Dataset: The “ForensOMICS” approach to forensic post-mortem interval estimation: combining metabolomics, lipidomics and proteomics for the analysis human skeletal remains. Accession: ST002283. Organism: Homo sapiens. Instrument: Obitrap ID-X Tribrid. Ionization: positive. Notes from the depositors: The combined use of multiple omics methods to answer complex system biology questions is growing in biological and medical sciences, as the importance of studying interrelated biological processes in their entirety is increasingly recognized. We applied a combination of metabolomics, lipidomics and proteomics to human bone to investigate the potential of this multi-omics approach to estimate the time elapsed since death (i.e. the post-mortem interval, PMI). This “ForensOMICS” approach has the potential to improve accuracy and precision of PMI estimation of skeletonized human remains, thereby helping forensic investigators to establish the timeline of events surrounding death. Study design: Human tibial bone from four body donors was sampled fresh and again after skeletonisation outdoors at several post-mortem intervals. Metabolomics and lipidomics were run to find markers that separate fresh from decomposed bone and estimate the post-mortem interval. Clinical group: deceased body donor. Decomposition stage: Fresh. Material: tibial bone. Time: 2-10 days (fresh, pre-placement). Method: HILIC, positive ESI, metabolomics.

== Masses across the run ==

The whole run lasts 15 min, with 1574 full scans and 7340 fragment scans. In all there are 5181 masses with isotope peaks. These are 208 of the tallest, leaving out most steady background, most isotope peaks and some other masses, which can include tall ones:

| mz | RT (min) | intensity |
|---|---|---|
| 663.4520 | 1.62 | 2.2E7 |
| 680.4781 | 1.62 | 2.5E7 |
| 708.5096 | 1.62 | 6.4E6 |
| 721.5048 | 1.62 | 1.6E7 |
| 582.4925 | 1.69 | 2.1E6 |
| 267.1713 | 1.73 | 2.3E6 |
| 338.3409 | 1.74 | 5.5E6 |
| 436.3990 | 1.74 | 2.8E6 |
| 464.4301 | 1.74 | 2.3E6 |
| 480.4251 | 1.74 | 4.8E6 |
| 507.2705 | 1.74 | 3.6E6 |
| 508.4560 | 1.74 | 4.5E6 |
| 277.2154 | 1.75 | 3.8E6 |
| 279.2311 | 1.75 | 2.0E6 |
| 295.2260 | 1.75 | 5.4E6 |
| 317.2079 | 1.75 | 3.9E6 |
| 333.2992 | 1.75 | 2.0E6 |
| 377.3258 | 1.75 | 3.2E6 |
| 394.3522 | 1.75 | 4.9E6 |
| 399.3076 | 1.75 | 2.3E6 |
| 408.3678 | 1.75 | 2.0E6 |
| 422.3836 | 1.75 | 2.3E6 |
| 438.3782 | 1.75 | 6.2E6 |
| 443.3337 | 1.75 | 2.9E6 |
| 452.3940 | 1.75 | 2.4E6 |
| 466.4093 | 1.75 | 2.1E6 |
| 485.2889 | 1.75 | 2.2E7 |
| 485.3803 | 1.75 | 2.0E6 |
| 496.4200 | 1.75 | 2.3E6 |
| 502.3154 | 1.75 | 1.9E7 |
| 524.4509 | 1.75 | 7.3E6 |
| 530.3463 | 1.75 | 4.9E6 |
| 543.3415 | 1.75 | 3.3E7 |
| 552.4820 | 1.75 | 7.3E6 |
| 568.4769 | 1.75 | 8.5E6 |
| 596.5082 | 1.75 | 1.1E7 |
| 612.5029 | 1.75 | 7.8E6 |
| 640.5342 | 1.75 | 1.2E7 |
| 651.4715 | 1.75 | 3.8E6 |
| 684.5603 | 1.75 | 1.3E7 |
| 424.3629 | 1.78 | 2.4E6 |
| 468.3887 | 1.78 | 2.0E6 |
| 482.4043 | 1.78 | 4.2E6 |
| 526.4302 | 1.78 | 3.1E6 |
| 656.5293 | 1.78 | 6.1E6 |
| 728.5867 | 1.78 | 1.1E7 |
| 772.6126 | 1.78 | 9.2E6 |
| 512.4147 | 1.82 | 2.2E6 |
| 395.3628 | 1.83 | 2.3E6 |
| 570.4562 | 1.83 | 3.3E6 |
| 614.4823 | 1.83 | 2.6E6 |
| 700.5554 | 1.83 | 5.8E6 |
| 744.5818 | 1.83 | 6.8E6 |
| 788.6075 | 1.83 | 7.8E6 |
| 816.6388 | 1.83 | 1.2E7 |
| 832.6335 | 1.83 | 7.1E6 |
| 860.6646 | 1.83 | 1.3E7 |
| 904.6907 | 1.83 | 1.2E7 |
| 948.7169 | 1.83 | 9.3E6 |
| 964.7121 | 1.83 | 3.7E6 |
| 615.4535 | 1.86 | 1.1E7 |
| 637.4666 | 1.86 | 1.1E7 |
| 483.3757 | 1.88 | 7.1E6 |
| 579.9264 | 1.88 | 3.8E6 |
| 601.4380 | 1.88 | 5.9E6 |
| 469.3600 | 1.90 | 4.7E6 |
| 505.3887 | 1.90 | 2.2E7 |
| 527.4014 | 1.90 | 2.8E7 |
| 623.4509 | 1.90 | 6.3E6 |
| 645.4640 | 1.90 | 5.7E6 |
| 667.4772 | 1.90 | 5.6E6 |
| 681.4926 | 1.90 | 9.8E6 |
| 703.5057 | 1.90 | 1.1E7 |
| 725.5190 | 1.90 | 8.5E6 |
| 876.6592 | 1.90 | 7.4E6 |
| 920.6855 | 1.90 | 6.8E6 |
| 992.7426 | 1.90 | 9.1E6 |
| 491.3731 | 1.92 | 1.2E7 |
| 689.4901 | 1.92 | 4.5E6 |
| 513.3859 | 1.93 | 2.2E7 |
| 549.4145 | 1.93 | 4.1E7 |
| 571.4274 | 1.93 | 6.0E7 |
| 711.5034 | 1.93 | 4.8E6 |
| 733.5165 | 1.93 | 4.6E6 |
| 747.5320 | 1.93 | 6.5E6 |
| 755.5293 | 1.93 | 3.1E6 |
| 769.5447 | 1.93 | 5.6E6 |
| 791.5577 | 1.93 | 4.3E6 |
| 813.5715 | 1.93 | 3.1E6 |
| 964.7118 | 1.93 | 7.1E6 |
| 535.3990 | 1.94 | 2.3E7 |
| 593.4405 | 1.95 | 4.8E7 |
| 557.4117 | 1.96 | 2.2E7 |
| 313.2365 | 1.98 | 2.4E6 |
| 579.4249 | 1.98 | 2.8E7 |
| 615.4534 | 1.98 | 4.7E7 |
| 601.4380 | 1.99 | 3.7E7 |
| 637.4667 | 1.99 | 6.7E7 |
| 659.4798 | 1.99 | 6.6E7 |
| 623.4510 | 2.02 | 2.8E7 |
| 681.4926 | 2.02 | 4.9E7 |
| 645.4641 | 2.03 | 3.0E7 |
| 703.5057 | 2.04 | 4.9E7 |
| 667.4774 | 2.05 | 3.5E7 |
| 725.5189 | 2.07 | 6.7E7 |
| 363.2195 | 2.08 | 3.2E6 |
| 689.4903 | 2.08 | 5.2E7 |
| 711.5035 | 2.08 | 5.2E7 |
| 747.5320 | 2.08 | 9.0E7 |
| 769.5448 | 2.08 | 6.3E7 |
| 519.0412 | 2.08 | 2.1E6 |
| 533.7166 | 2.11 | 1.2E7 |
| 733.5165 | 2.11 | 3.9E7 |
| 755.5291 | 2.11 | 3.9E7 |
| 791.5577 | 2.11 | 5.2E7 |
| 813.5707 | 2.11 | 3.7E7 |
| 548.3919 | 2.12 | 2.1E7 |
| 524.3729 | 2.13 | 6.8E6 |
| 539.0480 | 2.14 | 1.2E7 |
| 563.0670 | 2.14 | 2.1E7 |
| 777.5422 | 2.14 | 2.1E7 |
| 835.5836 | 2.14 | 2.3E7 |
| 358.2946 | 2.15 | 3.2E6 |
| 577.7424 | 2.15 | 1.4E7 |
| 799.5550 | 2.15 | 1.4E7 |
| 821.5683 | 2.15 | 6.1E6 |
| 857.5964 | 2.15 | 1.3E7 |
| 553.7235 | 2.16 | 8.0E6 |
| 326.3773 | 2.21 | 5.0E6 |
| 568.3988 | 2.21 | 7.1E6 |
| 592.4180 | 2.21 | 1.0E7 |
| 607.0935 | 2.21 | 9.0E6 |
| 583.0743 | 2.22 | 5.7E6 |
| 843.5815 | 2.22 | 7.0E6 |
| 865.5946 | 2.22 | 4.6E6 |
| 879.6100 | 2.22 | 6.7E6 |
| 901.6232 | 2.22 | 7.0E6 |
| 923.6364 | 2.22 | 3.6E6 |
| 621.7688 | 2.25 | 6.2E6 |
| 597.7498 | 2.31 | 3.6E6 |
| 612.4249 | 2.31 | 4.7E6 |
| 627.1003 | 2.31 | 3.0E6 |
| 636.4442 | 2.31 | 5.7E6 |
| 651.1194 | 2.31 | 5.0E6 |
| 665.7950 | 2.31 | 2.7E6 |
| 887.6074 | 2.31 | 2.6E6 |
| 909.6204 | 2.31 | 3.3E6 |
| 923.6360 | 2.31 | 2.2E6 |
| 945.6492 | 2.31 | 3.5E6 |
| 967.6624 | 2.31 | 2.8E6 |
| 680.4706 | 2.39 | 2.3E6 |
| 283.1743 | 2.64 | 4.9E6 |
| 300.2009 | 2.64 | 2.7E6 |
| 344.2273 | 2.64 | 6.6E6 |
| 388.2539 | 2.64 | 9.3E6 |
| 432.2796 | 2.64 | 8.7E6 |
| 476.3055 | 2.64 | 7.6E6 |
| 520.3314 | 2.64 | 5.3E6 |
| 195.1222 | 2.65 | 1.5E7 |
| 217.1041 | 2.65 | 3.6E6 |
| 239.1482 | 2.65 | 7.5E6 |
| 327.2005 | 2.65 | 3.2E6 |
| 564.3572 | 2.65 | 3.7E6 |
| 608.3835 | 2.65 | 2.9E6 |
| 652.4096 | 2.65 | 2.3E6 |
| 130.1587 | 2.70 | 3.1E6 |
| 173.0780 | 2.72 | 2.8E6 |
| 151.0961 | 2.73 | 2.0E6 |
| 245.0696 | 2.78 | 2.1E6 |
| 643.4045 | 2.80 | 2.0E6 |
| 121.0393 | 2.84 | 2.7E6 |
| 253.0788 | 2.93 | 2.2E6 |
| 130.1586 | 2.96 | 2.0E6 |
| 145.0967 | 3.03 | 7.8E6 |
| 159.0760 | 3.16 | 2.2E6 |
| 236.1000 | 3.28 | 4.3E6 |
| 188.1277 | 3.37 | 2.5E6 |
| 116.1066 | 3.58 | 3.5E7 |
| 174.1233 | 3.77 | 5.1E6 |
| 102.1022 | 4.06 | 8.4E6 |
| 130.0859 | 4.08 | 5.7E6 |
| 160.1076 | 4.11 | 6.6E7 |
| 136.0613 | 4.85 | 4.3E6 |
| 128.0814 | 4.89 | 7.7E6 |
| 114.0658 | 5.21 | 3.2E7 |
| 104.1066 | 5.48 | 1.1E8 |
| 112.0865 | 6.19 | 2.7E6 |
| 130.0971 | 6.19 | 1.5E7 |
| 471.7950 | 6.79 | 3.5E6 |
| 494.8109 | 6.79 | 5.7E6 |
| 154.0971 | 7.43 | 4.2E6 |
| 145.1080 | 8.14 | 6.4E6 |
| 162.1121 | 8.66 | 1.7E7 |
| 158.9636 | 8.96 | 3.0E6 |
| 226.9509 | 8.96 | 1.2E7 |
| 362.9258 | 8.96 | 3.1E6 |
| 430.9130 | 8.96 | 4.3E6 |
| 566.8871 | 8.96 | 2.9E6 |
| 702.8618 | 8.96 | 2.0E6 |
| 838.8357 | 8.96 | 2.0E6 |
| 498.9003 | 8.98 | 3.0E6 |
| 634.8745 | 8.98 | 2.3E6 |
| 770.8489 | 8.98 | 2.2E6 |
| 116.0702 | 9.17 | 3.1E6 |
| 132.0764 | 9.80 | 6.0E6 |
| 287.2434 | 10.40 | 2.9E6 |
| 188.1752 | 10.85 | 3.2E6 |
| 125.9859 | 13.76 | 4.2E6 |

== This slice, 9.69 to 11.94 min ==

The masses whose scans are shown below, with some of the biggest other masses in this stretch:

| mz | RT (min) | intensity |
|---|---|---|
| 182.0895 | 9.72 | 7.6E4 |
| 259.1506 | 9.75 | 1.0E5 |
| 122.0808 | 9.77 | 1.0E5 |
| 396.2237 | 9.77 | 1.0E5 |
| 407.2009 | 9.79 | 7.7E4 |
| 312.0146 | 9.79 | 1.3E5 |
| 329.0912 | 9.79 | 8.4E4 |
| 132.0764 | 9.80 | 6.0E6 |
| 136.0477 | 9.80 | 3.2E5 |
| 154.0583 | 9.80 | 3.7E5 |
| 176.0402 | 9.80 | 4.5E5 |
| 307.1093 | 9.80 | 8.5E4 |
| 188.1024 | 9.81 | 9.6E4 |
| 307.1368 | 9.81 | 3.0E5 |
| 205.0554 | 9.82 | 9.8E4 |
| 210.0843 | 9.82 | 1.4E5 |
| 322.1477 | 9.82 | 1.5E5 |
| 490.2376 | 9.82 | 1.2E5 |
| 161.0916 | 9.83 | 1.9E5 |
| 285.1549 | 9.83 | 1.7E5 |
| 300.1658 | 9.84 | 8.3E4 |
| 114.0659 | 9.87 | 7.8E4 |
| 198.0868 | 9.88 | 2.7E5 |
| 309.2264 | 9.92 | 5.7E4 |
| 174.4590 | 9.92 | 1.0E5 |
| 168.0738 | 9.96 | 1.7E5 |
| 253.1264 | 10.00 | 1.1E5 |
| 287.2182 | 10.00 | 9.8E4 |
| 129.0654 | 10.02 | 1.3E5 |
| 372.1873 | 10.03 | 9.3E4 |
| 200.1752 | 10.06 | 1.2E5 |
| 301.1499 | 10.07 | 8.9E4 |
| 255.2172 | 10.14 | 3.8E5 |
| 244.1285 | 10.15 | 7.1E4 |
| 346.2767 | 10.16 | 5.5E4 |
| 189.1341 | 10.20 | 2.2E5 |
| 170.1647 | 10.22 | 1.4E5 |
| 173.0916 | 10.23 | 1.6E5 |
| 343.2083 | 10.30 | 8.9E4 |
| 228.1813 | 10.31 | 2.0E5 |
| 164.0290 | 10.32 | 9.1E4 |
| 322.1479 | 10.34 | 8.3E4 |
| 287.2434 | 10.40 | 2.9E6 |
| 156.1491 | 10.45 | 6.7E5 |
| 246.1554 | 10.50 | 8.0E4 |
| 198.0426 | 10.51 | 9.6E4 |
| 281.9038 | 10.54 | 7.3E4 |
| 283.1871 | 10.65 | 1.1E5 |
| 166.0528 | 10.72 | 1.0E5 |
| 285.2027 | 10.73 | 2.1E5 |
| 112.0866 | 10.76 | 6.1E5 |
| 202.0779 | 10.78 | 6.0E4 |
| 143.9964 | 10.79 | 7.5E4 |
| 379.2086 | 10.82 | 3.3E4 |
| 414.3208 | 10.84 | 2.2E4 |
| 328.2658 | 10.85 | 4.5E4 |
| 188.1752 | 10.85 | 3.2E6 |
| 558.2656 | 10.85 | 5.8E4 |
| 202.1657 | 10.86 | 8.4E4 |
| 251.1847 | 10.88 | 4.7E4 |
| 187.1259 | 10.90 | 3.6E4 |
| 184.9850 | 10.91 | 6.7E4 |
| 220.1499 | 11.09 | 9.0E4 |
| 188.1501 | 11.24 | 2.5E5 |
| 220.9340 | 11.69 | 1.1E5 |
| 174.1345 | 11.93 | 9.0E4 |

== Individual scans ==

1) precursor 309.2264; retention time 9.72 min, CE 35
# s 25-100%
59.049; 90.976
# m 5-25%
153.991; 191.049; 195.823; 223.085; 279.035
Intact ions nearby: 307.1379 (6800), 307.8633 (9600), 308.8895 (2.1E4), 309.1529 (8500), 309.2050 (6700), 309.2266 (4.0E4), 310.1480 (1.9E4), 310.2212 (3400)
Best ion formula, uncertain: C15H33O6+. A better scan would help confirm this.

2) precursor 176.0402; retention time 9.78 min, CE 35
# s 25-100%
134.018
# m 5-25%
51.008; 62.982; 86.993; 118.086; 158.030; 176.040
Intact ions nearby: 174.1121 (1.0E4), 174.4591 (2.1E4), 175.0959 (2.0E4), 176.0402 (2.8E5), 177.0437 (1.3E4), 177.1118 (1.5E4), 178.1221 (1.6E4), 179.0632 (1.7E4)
Losses from the precursor: H2O to 158.030.

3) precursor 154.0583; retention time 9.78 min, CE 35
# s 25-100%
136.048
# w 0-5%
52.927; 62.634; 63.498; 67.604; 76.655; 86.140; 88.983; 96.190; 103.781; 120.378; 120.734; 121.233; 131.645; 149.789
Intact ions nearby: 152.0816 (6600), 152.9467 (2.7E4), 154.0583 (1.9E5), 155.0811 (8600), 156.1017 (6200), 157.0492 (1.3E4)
C4H9N3NaO2+; most likely C4H9N3O2 as [M+Na]+. No structure assigned. Confidence 0.78.
Candidates for C4H9N3O2 [M+Na]+, with the chance of each:
- Creatine, CN(CC(=O)O)C(=N)N 48%
- other 52%
Peak formulas, by exact mass:
- 136.048 = C4H7N3NaO+ (loss of H2O)

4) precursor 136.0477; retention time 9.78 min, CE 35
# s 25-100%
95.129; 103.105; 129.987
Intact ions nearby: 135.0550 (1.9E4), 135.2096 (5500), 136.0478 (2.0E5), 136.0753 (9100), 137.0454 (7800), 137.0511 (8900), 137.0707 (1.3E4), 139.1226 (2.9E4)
Appears at about the same time as scan 3, whose fragments include this mass, so it may be a piece broken off in the ion source. Without that clue: Best ion formula, uncertain: C4H7N3NaO+. Some main peaks are unassigned, so the spectrum may be mixed.

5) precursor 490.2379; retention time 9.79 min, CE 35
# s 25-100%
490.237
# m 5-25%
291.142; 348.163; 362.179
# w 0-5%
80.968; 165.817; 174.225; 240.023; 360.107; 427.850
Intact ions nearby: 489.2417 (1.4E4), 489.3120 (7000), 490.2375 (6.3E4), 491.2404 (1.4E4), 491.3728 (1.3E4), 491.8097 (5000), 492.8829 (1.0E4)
Best ion formula, uncertain: C20H33N7NaO6+. Another ion of the same compound would help confirm this. Confidence 0.66.
Peak formulas, by exact mass:
- 291.142 = C12H20N4NaO3+ (loss of C8H13N3O3)
- 348.163 = C14H23N5NaO4+ (loss of C6H10N2O2)
- 362.179 = C15H25N5NaO4+ (loss of C5H8N2O2)
- 490.237 = precursor

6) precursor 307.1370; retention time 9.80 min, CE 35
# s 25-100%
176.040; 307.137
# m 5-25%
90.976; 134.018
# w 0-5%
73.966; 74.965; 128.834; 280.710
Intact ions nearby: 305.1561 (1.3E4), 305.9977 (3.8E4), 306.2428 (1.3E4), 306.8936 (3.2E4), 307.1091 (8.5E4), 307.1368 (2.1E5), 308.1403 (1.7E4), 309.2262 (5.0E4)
Best ion formula, uncertain: C12H20N4NaO4+. A better scan would help confirm this.

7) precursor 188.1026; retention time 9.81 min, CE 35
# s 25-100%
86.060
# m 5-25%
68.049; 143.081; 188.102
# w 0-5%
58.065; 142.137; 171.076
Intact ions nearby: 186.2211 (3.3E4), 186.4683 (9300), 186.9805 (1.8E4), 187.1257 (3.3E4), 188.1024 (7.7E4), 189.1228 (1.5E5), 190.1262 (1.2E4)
Tentatively N-(2-amino-2-oxoethyl)-4-hydroxypyrrolidine-2-carboxamide, NC(=O)CNC(=O)C1CC(O)CN1 or a related isomer (C7H13N3O3, [M+H]+). Confidence 0.67. Likely class: Carboxylic acids and derivatives.
Peak formulas, by exact mass:
- 58.065 = C3H8N+ (loss of C4H6N2O3)
- 68.049 = C4H6N+ (loss of C3H8N2O3)
- 86.060 = C4H8NO+ (loss of C3H6N2O2)
- 143.081 = C6H11N2O2+ (loss of CH3NO)
- 171.076 = C7H11N2O3+ (loss of NH3)
- 188.102 = precursor

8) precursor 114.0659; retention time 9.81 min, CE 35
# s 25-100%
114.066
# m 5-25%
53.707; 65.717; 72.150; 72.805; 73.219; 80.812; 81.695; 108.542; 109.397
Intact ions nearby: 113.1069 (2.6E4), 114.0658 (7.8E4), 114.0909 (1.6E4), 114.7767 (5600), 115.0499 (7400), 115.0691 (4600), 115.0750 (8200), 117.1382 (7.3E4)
Ion formula C4H8N3O+; adduct and structure open. A better scan would help confirm this.

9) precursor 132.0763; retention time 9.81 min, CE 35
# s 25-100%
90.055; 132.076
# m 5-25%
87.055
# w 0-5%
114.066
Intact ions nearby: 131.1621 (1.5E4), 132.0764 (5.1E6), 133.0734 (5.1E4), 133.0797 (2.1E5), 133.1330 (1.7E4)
Comes out with scan 3, and together they fit one molecule, C4H9N3O2, as [M+Na]+ there and [M+H]+ here. Neutral formula C4H9N3O2 ([M+H]+); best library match Creatine, SMILES CN(CC(=O)O)C(=N)N. Belongs to Organic acids and derivatives > Carboxylic acids and derivatives.
Peak formulas, by exact mass:
- 87.055 = C3H7N2O+ (loss of CH3NO)
- 90.055 = C3H8NO2+ (loss of CH2N2)
- 114.066 = C4H8N3O+ (loss of H2O)
- 132.076 = precursor

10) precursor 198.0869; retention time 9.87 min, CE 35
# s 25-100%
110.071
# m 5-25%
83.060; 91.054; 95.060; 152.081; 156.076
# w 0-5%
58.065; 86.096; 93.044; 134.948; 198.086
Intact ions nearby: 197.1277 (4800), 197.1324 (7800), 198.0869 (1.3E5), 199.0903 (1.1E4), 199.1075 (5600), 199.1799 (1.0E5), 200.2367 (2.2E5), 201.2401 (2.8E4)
Neutral formula C8H11N3O3 ([M+H]+); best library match N-Acetylhistidine, SMILES CC(=O)NC(Cc1c[nH]cn1)C(=O)O. A positional isomer or stereoisomer could give the same spectrum. Compound class: Organic acids and derivatives > Carboxylic acids and derivatives.
Peak formulas, by exact mass:
- 83.060 = C4H7N2+ (*Cc1c[nH]cn1)
- 93.044 = C5H5N2+ (loss of C3H7NO3)
- 95.060 = C5H7N2+ (loss of C3H5NO3)
- 110.071 = C5H8N3+ histidine immonium
- 152.081 = C7H10N3O+ (loss of CH2O2)
- 156.076 = C6H10N3O2+ (loss of C2H2O)
- 198.086 = precursor

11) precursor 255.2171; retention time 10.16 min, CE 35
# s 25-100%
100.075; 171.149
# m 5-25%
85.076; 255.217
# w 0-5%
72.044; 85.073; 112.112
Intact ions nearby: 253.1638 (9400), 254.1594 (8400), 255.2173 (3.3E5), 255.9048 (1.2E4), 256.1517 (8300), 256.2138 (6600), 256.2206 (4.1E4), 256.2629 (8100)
Best ion formula, uncertain: C13H27N4O+. Confidence 0.90.
Peak formulas, by exact mass:
- 85.076 = C4H9N2+ (loss of C9H18N2O)
- 100.075 = C5H10NO+ (loss of C8H17N3)
- 171.149 = C9H19N2O+ (loss of C4H8N2)
- 255.217 = precursor

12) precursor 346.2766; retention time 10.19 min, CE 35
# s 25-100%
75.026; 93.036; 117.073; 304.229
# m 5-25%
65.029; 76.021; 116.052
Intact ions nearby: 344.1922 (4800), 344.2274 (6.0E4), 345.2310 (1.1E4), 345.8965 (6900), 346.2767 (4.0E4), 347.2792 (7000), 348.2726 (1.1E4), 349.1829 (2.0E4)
C19H40NO2S+ fits the precursor's mass; [M+H]+ of C19H39NO2S. Structure not assigned.
Peak formulas, by exact mass:
- 75.026 = C3H7S+
- 76.021 = C2H6NS+
- 93.036 = C3H9OS+
- 116.052 = C5H10NS+
- 117.073 = C6H13S+
- 304.229 = C16H34NO2S+ (loss of C3H6)

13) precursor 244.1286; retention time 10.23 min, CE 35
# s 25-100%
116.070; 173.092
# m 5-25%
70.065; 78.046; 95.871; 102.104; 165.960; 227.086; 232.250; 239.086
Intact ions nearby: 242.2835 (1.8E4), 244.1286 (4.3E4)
Best ion formula, uncertain: C10H18N3O4+. Confidence 0.63.
Candidates for C10H17N3O4 [M+H]+, with the chance of each:
- alanylglycyl-proline, CC(N)C(=O)NCC(=O)N1CCCC1C(=O)O 31%
- CNCC(=O)NCC(=O)N1CCCC1C(=O)O (in silico) 3%
- other 66%
Peak formulas, by exact mass:
- 70.065 = C4H8N+ (loss of C6H10N2O4)
- 78.046 = C6H6+•
- 116.070 = C5H10NO2+ (loss of C5H8N2O2)
- 173.092 = C7H13N2O3+ (loss of C3H5NO)

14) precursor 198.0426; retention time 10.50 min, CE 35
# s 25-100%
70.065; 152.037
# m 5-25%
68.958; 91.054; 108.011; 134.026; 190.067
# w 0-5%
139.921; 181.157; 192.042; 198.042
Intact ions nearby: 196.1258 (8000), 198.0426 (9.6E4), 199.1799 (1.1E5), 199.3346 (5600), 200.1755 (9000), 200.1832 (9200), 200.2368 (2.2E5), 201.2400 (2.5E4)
C5H12NO5S+; most likely C5H11NO5S as [M+H]+. No structure assigned. Confidence 0.99. Likely class: Carboxylic acids and derivatives.
Candidates for C5H11NO5S [M+H]+, with the chance of each:
- Tauropine, CC(NCCS(=O)(=O)O)C(=O)O 49%
- other 51%
Peak formulas, by exact mass:
- 70.065 = C4H8N+ (loss of CH4O5S)
- 108.011 = C2H6NO2S+ (loss of C3H6O3)
- 134.026 = C4H8NO2S+ (loss of CH2O2 + H2O)
- 152.037 = C4H10NO3S+ (loss of CH2O2)
- 198.042 = precursor

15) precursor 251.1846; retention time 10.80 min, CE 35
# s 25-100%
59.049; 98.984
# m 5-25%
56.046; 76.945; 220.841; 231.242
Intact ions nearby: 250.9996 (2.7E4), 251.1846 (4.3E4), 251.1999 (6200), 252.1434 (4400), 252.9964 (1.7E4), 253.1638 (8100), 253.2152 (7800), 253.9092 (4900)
Ion formula C12H27O5+; adduct and structure open. A better scan would help confirm this.

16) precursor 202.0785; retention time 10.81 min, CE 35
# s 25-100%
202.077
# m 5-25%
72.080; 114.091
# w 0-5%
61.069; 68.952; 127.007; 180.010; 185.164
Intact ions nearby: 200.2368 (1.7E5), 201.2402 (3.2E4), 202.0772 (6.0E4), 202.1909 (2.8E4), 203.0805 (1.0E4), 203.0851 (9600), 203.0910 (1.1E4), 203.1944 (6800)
Not annotated.

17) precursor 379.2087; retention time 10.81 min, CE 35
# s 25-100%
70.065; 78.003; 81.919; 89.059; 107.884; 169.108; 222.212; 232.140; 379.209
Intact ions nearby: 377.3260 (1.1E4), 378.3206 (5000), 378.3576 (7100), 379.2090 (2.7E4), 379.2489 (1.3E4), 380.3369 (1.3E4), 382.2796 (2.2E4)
Tentatively Arg-Gly-Phe, NC(N)=NCCCC(N)C(=O)NCC(=O)NC(Cc1ccccc1)C(=O)O or a related isomer (C17H26N6O4, [M+H]+). Confidence 0.52. Likely class: Polypeptides. A better scan would help confirm this.
Candidates for C17H26N6O4 [M+H]+, with the chance of each:
- Arg-Gly-Phe, NC(N)=NCCCC(N)C(=O)NCC(=O)NC(Cc1ccccc1)C(=O)O 40%
- other 60%
Peak formulas, by exact mass:
- 70.065 = C4H8N+
- 169.108 = C7H13N4O+
- 232.140 = C8H18N5O3+ (loss of C9H9NO)
- 379.209 = precursor

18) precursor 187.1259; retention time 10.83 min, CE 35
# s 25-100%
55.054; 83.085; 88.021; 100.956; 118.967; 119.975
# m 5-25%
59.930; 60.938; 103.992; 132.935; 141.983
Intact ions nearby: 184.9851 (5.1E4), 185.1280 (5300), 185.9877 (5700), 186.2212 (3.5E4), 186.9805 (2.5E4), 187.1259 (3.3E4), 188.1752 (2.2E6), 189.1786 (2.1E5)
Ion formula C9H19N2S+; adduct and structure open. A better scan would help confirm this. Some main peaks are unassigned, so the spectrum may be mixed.

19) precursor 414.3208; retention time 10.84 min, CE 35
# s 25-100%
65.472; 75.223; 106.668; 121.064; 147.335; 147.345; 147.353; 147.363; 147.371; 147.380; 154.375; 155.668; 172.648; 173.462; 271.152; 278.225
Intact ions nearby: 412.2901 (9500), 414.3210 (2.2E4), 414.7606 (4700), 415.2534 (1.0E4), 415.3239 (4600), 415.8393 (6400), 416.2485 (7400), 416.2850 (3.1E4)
Best ion formula, uncertain: C23H44NO5+. A better scan would help confirm this. Some main peaks are unassigned, so the spectrum may be mixed.

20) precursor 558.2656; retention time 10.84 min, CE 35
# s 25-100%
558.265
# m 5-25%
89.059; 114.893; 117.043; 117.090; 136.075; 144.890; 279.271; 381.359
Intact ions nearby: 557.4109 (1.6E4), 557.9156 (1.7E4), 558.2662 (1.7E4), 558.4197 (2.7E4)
Ion formula C26H36N7O7+; adduct and structure open. A better scan would help confirm this. The spectrum may be mixed.

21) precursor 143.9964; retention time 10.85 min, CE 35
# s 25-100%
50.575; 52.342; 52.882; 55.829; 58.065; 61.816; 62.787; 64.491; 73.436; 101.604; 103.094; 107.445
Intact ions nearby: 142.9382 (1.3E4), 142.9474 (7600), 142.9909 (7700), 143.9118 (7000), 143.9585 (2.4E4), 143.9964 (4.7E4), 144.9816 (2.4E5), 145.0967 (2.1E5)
Likely inorganic or metal-containing ion. A better scan would help confirm this. Confidence 0.78.

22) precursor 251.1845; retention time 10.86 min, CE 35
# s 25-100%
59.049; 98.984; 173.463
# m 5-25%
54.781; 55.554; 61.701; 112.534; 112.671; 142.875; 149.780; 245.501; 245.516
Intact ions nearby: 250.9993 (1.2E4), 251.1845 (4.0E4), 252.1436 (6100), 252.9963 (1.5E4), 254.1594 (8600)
Best ion formula, uncertain: C12H27O5+. Some main peaks are unassigned, so the spectrum may be mixed.

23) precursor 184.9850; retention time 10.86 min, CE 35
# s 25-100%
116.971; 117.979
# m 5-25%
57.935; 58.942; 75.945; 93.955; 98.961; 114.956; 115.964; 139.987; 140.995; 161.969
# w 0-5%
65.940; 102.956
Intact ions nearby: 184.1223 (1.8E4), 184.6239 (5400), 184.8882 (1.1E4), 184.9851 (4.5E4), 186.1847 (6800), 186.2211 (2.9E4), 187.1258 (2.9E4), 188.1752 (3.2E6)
Likely inorganic or metal-containing ion. Confidence 0.80.

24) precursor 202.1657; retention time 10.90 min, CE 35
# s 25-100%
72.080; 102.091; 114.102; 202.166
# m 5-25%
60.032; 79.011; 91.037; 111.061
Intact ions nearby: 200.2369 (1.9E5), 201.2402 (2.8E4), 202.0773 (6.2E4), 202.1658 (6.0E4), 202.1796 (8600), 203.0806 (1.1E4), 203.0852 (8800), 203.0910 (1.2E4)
C8H20N5O+; most likely C8H19N5O as [M+H]+. No structure assigned. Confidence 0.80. The spectrum may be mixed.
Candidates for C8H19N5O [M+H]+, with the chance of each:
- 2-amino-N-[4-(diaminomethylideneamino)butyl]propanamide, CC(N)C(=O)NCCCCN=C(N)N (in silico) 6%
- N=C(N)NCCCCNC(=O)CCN (in silico) 5%
- other 89%
Peak formulas, by exact mass:
- 72.080 = C4H10N+ (loss of C4H10N4O)
- 102.091 = C5H12NO+ (loss of C3H8N4)
- 114.102 = C5H12N3+ (loss of C3H8N2O)
- 202.166 = precursor

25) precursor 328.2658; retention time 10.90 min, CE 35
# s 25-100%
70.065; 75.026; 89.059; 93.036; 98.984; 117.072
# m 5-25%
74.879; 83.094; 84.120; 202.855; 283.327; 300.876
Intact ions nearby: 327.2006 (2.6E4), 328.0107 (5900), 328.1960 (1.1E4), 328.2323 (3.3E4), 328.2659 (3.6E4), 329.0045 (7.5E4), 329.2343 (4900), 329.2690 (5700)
No annotation. The spectrum may be mixed.

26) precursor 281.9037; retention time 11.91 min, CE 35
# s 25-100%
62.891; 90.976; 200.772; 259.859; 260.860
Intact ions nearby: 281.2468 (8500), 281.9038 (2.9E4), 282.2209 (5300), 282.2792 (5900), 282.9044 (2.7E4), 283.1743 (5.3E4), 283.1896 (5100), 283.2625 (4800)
Likely inorganic or metal-containing ion. Confidence 0.65.

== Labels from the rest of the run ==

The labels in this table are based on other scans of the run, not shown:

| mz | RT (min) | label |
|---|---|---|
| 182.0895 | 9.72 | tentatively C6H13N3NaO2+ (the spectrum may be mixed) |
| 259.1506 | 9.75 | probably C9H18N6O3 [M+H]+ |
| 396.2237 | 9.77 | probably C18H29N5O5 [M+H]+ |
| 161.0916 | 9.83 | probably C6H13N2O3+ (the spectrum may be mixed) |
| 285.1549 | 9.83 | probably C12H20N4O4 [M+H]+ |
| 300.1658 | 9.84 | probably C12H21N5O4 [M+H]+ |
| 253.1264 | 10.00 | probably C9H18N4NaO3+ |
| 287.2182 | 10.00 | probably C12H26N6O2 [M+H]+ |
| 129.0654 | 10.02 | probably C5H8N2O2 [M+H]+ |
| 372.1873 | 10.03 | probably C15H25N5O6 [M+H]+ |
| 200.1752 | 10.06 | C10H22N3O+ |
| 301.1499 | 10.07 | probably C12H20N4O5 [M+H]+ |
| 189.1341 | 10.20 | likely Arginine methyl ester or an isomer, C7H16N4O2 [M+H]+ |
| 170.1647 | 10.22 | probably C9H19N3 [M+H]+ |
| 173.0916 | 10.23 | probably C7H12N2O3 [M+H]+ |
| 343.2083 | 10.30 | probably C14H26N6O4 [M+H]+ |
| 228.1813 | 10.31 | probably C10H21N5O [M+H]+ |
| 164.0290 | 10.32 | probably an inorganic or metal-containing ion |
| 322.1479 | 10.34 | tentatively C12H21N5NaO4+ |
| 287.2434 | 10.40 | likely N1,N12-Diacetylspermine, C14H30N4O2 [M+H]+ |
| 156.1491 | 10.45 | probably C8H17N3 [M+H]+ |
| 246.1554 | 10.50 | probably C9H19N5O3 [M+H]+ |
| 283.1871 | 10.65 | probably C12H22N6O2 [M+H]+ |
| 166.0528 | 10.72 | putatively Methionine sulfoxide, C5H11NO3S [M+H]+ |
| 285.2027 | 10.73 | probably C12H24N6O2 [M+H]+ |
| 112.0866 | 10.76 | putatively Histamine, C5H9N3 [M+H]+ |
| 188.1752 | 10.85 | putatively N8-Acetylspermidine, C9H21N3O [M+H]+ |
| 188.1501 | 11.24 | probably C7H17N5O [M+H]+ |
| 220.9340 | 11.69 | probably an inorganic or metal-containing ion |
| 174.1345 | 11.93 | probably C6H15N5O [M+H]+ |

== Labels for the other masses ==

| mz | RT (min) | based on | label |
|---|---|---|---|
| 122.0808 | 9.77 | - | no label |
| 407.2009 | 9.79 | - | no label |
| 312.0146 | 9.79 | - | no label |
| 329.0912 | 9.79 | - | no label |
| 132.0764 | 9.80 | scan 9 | putatively Creatine, C4H9N3O2 [M+H]+ |
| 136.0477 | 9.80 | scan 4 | tentatively C4H7N3NaO+ (the spectrum may be mixed) |
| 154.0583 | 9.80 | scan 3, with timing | probably [M+Na]+ of the molecule that gives 132.0764 (putatively Creatine) |
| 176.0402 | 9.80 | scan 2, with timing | probably [M+2Na-H]+ of the molecule that gives 132.0764 (putatively Creatine) |
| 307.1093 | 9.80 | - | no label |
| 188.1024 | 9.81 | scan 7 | tentatively N-(2-amino-2-oxoethyl)-4-hydroxypyrrolidine-2-carboxamide or an isomer, C7H13N3O3 [M+H]+ |
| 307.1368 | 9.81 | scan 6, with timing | probably [M+Na]+ of the molecule that gives 285.1549 (C12H20N4O4) |
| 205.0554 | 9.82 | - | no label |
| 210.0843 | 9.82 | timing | probably [M+Na]+ of the molecule that gives 188.1024 (C7H13N3O3) |
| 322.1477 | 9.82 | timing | probably [M+Na]+ of the molecule that gives 300.1658 (C12H21N5O4) |
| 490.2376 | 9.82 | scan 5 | tentatively C20H33N7NaO6+ |
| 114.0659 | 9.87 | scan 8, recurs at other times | probably C4H8N3O+ (perhaps background, or a peak's tail) |
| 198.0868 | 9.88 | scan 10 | putatively N-Acetylhistidine, C8H11N3O3 [M+H]+ |
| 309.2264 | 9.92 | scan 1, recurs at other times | tentatively C15H33O6+ (perhaps background, or a peak's tail) |
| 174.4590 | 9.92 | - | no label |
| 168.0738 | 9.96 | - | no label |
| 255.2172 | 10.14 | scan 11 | tentatively C13H27N4O+ |
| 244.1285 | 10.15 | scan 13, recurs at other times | tentatively C10H18N3O4+ (perhaps background, or a peak's tail) |
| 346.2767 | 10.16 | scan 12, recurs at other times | probably C19H39NO2S [M+H]+ (perhaps background, or a peak's tail) |
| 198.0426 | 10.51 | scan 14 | probably C5H11NO5S [M+H]+ |
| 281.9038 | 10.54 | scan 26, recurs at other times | probably an inorganic or metal-containing ion (perhaps background, or a peak's tail) |
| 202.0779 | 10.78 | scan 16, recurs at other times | no label (perhaps background, or a peak's tail) |
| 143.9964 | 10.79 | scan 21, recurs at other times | probably an inorganic or metal-containing ion (perhaps background, or a peak's tail) |
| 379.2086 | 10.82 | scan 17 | tentatively Arg-Gly-Phe or an isomer, C17H26N6O4 [M+H]+ |
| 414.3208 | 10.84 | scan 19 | tentatively C23H44NO5+ (the spectrum may be mixed) |
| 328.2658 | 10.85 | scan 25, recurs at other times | no label (perhaps background, or a peak's tail) |
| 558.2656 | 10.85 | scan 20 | probably C26H36N7O7+ (the spectrum may be mixed) |
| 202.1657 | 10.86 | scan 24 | probably C8H19N5O [M+H]+ (the spectrum may be mixed) |
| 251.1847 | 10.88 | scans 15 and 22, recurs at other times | probably C12H27O5+ (perhaps background, or a peak's tail) |
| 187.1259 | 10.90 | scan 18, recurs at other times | probably C9H19N2S+ (the spectrum may be mixed) (perhaps background, or a peak's tail) |
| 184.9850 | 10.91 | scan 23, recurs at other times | probably an inorganic or metal-containing ion (perhaps background, or a peak's tail) |
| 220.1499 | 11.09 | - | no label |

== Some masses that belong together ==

- At 9.80 min, 3 masses probably come from one molecule, putatively Creatine (C4H9N3O2): 132.0764 [M+H]+, 154.0583 [M+Na]+ and 176.0402 [M+2Na-H]+.
- At 9.81 min, 2 masses probably come from one molecule, tentatively N-(2-amino-2-oxoethyl)-4-hydroxypyrrolidine-2-carboxamide or an isomer (C7H13N3O3): 188.1024 [M+H]+ and 210.0843 [M+Na]+.
- At 9.83 min, 2 masses probably come from one molecule, C12H20N4O4: 285.1549 [M+H]+ and 307.1368 [M+Na]+.
- At 9.84 min, 2 masses probably come from one molecule, C12H21N5O4: 300.1658 [M+H]+ and 322.1477 [M+Na]+.